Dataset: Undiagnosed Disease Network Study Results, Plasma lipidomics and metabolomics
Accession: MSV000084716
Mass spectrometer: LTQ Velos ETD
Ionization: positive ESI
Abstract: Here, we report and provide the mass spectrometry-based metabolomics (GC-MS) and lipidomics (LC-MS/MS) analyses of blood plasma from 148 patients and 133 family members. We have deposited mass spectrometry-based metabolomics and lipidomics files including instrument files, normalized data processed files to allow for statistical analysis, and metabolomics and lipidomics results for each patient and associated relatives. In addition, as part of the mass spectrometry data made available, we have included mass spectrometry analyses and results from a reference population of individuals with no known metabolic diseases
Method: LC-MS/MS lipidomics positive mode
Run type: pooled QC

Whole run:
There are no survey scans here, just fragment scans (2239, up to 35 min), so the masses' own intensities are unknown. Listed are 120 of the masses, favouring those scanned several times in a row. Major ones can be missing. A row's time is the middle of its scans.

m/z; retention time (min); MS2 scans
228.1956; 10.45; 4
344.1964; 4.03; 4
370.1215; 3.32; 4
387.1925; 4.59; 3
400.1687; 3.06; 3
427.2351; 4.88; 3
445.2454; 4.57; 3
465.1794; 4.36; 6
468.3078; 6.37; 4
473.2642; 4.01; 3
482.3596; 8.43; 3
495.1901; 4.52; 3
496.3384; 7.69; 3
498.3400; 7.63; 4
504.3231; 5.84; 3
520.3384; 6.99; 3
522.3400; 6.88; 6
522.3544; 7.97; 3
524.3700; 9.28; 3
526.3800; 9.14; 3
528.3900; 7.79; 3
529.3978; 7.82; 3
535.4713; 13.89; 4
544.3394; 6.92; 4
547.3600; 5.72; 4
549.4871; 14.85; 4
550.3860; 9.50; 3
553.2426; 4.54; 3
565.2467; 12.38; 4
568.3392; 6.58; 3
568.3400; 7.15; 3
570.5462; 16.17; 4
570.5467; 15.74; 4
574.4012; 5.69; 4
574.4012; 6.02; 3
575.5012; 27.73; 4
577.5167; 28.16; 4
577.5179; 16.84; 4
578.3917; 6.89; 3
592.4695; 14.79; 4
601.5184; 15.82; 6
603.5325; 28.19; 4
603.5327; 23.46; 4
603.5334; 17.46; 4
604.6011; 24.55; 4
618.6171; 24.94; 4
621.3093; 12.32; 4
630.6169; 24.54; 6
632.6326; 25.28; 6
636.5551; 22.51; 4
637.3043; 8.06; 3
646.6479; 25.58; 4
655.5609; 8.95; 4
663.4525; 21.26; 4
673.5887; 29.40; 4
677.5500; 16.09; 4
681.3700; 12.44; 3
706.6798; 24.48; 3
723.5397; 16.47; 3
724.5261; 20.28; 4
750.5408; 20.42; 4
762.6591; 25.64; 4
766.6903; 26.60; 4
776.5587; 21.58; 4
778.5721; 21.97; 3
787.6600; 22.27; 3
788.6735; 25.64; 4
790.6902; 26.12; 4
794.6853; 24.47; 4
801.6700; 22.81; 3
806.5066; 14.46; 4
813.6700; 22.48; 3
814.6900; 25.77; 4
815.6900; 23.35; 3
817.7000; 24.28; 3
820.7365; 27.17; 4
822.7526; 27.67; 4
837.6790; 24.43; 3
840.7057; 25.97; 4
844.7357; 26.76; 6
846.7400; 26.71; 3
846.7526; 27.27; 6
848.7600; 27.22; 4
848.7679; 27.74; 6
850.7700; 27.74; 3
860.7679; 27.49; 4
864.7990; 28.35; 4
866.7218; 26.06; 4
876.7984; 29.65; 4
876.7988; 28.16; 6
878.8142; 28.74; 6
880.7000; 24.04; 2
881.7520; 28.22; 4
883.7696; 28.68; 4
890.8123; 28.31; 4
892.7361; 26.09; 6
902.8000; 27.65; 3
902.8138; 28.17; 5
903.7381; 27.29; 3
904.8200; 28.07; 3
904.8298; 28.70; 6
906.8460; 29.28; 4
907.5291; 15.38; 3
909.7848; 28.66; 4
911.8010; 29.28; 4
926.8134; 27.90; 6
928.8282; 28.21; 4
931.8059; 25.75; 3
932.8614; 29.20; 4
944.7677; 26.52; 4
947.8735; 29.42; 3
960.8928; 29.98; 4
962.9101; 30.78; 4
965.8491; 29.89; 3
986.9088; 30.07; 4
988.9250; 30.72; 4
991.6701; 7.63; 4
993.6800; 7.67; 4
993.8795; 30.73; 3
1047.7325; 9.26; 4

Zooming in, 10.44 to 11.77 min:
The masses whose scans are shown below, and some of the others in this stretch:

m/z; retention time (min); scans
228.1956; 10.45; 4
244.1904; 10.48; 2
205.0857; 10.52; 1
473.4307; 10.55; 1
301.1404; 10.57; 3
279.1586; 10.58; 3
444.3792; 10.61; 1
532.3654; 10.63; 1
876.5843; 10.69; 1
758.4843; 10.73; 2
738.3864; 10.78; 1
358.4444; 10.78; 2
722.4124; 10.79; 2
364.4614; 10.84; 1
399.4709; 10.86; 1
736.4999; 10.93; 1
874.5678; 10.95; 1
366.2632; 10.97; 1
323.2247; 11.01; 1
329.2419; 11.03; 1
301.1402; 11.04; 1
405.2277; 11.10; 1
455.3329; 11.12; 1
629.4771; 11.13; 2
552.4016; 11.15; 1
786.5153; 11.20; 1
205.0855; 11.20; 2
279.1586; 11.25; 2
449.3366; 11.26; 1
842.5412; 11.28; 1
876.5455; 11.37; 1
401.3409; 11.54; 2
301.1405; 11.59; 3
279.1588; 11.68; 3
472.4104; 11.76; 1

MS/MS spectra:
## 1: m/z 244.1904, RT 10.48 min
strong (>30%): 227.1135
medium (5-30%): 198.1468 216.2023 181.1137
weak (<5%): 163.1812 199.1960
Best ion formula, uncertain: C13H26NO3+. This scan alone may not settle the call. Some main peaks are unassigned, so the spectrum may be mixed.

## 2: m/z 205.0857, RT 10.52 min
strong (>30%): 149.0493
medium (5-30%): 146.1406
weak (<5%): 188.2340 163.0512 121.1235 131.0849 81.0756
Best ion formula, uncertain: C12H13O3+. This scan alone may not settle the call. Some main peaks are unassigned, so the spectrum may be mixed.

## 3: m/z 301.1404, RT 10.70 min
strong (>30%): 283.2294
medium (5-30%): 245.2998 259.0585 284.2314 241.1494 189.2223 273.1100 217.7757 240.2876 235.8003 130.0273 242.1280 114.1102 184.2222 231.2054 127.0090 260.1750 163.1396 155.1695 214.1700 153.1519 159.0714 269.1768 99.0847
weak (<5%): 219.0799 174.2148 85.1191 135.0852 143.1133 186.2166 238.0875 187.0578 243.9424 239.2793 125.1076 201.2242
Best ion formula, uncertain: C16H22NaO4+. This scan alone may not settle the call. Some main peaks are unassigned, so the spectrum may be mixed.

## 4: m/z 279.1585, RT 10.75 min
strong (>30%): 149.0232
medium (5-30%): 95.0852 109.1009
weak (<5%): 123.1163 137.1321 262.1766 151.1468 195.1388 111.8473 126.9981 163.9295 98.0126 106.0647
Tentatively Dibutyl phthalate, CCCCOC(=O)c1ccccc1C(=O)OCCCC or a related isomer (C16H22O4, [M+H]+). Class: Benzene and substituted derivatives.
Peak assignments: 149.0232 C8H5O3+ | 109.1009 C8H13+ | 95.0852 C7H11+

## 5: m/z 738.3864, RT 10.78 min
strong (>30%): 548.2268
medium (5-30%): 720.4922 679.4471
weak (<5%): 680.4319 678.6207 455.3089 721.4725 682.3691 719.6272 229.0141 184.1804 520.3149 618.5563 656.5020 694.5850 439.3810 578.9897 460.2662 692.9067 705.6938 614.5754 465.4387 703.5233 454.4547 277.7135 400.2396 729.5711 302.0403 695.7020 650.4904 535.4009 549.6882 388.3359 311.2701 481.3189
[M+K]+ of C42H57N3O6; best candidate, uncertain: Antioxidant TH-1790, Cc1cc(C(C)(C)C)c(O)c(C)c1Cn1c(=O)n(Cc2c(C)cc(C(C)(C)C)c(O)c2C)c(=O)n(Cc2c(C)cc(C(C)(C)C)c(O)c2C)c1=O. Another ion of the same compound would help confirm this.
Peak assignments: 548.2268 C29H37KN2O6+•

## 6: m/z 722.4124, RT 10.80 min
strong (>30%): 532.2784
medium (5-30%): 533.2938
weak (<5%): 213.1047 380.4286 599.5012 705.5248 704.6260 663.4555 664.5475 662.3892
Appears at about the same time as scan 5, and the two masses fit one molecule, C42H57N3O6, as [M+K]+ there and [M+Na]+ here. [M+Na]+ of C42H57N3O6; best candidate, uncertain: Antioxidant TH-1790, Cc1cc(C(C)(C)C)c(O)c(C)c1Cn1c(=O)n(Cc2c(C)cc(C(C)(C)C)c(O)c2C)c(=O)n(Cc2c(C)cc(C(C)(C)C)c(O)c2C)c1=O. Class: Benzene and substituted derivatives. This scan alone may not settle the call.
Structure candidates for C42H57N3O6 [M+Na]+, most likely first: Antioxidant TH-1790, Cc1cc(C(C)(C)C)c(O)c(C)c1Cn1c(=O)n(Cc2c(C)cc(C(C)(C)C)c(O)c2C)c(=O)n(Cc2c(C)cc(C(C)(C)C)c(O)c2C)c1=O: 0.53 | CCc1cc(Cn2c(=O)n(Cc3cc(CC)c(O)c(C(C)(C)C)c3)c(=O)n(Cc3cc(CC)c(O)c(C(C)(C)C)c3)c2=O)cc(C(C)(C)C)c1O: 0.03 | CC(C)c1cc(Cn2c(=O)n(Cc3cc(C(C)C)c(O)c(C(C)C)c3)c(=O)n(Cc3cc(C(C)C)c(O)c(C(C)C)c3)c2=O)cc(C(C)C)c1O: 0.03 | other: 0.41

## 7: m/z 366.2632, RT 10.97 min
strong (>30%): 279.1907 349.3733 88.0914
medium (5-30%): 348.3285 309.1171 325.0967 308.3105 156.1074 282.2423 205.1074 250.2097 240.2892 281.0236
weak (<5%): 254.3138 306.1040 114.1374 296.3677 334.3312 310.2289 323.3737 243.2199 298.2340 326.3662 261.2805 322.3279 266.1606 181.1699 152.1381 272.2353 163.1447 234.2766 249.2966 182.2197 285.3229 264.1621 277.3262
Best ion formula, uncertain: C21H36NO4+. Some main peaks are unassigned, so the spectrum may be mixed.

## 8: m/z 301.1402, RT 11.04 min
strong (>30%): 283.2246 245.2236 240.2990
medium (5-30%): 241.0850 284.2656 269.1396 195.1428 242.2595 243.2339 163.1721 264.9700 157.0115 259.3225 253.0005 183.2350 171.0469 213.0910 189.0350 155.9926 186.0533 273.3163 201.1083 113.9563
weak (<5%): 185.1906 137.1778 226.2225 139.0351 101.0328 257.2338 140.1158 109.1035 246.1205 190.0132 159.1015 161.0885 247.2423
Best ion formula, uncertain: C16H22NaO4+. This scan alone may not settle the call. Some main peaks are unassigned, so the spectrum may be mixed.

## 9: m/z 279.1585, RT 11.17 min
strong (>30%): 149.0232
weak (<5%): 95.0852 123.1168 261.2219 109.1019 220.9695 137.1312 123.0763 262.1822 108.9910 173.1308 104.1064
Tentatively Dibutyl phthalate, CCCCOC(=O)c1ccccc1C(=O)OCCCC or a related isomer (C16H22O4, [M+H]+). Class: Benzene and substituted derivatives.
Peak assignments: 149.0232 C8H5O3+ | 95.0852 C7H11+

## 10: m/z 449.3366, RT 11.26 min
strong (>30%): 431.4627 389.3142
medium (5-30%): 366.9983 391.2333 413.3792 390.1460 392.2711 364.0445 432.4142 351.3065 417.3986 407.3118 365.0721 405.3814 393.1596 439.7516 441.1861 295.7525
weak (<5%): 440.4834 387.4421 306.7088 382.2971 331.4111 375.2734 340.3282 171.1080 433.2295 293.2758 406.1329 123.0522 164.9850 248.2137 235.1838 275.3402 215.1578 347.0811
Best ion formula, uncertain: C26H45N2O4+. This scan alone may not settle the call. Some main peaks are unassigned, so the spectrum may be mixed.

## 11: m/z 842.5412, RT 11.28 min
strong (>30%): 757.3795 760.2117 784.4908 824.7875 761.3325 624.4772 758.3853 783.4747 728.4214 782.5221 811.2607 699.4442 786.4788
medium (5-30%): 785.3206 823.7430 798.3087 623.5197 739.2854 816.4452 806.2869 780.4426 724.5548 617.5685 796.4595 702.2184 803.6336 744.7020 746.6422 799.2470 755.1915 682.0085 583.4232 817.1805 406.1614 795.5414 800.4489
Mass differences fit C4H8 to 786.4788, C2H4O2 to 782.5221.

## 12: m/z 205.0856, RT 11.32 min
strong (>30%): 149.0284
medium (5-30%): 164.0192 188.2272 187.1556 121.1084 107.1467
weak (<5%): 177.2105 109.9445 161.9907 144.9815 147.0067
Best ion formula, uncertain: C12H13O3+. This scan alone may not settle the call. Some main peaks are unassigned, so the spectrum may be mixed.

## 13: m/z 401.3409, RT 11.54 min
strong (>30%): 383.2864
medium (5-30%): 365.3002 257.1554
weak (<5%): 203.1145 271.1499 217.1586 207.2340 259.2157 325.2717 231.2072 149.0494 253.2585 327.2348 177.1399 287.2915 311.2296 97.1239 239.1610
Composition C27H45O2+; not identified further. This scan alone may not settle the call. Some main peaks are unassigned, so the spectrum may be mixed.

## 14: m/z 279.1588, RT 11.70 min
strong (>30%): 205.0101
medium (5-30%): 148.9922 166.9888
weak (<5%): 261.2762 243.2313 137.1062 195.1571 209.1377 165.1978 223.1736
Composition C16H23O4+; not identified further. This scan alone may not settle the call. Some main peaks are unassigned, so the spectrum may be mixed.

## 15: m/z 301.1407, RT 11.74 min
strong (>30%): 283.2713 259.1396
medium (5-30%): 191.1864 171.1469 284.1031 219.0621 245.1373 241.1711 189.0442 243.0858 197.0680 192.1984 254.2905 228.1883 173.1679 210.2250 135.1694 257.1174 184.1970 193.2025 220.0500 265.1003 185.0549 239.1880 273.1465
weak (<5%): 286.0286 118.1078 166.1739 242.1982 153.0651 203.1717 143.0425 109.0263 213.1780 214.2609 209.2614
Best ion formula, uncertain: C16H22NaO4+. Some main peaks are unassigned, so the spectrum may be mixed.

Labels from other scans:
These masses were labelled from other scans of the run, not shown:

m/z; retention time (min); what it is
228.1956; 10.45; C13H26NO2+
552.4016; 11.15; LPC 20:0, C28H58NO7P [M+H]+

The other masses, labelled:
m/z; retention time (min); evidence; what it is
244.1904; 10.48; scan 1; tentatively C13H26NO3+ (the spectrum may be mixed)
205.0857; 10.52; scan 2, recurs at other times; tentatively C12H13O3+ (the spectrum may be mixed) (perhaps background, or a peak's tail)
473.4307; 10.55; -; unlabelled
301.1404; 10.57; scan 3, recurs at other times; tentatively C16H22NaO4+ (the spectrum may be mixed) (perhaps background, or a peak's tail)
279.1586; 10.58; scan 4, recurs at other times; tentatively Dibutyl phthalate or an isomer, C16H22O4 [M+H]+, usually a lab contaminant (perhaps background, or a peak's tail)
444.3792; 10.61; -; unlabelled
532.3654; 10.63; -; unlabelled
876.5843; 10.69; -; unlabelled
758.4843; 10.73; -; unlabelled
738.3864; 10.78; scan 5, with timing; probably [M+K]+ of the molecule that gives 722.4124 (tentatively Antioxidant TH-1790), usually a lab contaminant
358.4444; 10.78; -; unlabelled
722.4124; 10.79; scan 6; tentatively Antioxidant TH-1790, C42H57N3O6 [M+Na]+, usually a lab contaminant
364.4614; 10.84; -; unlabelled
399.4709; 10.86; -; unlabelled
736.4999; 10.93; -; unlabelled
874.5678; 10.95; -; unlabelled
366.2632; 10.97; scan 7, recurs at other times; tentatively C21H36NO4+ (the spectrum may be mixed) (perhaps background, or a peak's tail)
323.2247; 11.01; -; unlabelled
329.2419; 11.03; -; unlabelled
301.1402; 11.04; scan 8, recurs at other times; tentatively C16H22NaO4+ (the spectrum may be mixed) (perhaps background, or a peak's tail)
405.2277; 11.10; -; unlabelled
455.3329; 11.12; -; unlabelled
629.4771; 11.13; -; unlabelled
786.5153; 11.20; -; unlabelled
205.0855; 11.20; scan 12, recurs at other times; tentatively C12H13O3+ (the spectrum may be mixed) (perhaps background, or a peak's tail)
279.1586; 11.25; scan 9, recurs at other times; tentatively Dibutyl phthalate or an isomer, C16H22O4 [M+H]+, usually a lab contaminant (perhaps background, or a peak's tail)
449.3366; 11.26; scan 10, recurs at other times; tentatively C26H45N2O4+ (the spectrum may be mixed) (perhaps background, or a peak's tail)
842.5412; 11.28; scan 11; unlabelled
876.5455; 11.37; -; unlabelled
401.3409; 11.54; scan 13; probably C27H45O2+ (the spectrum may be mixed)
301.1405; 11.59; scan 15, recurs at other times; tentatively C16H22NaO4+ (the spectrum may be mixed) (perhaps background, or a peak's tail)
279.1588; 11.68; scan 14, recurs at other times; probably C16H23O4+ (the spectrum may be mixed) (perhaps background, or a peak's tail)
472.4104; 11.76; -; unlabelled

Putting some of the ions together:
- At 10.79 min, 2 masses probably come from one molecule, tentatively Antioxidant TH-1790 (C42H57N3O6), usually a lab contaminant: 722.4124 [M+Na]+ and 738.3864 [M+K]+.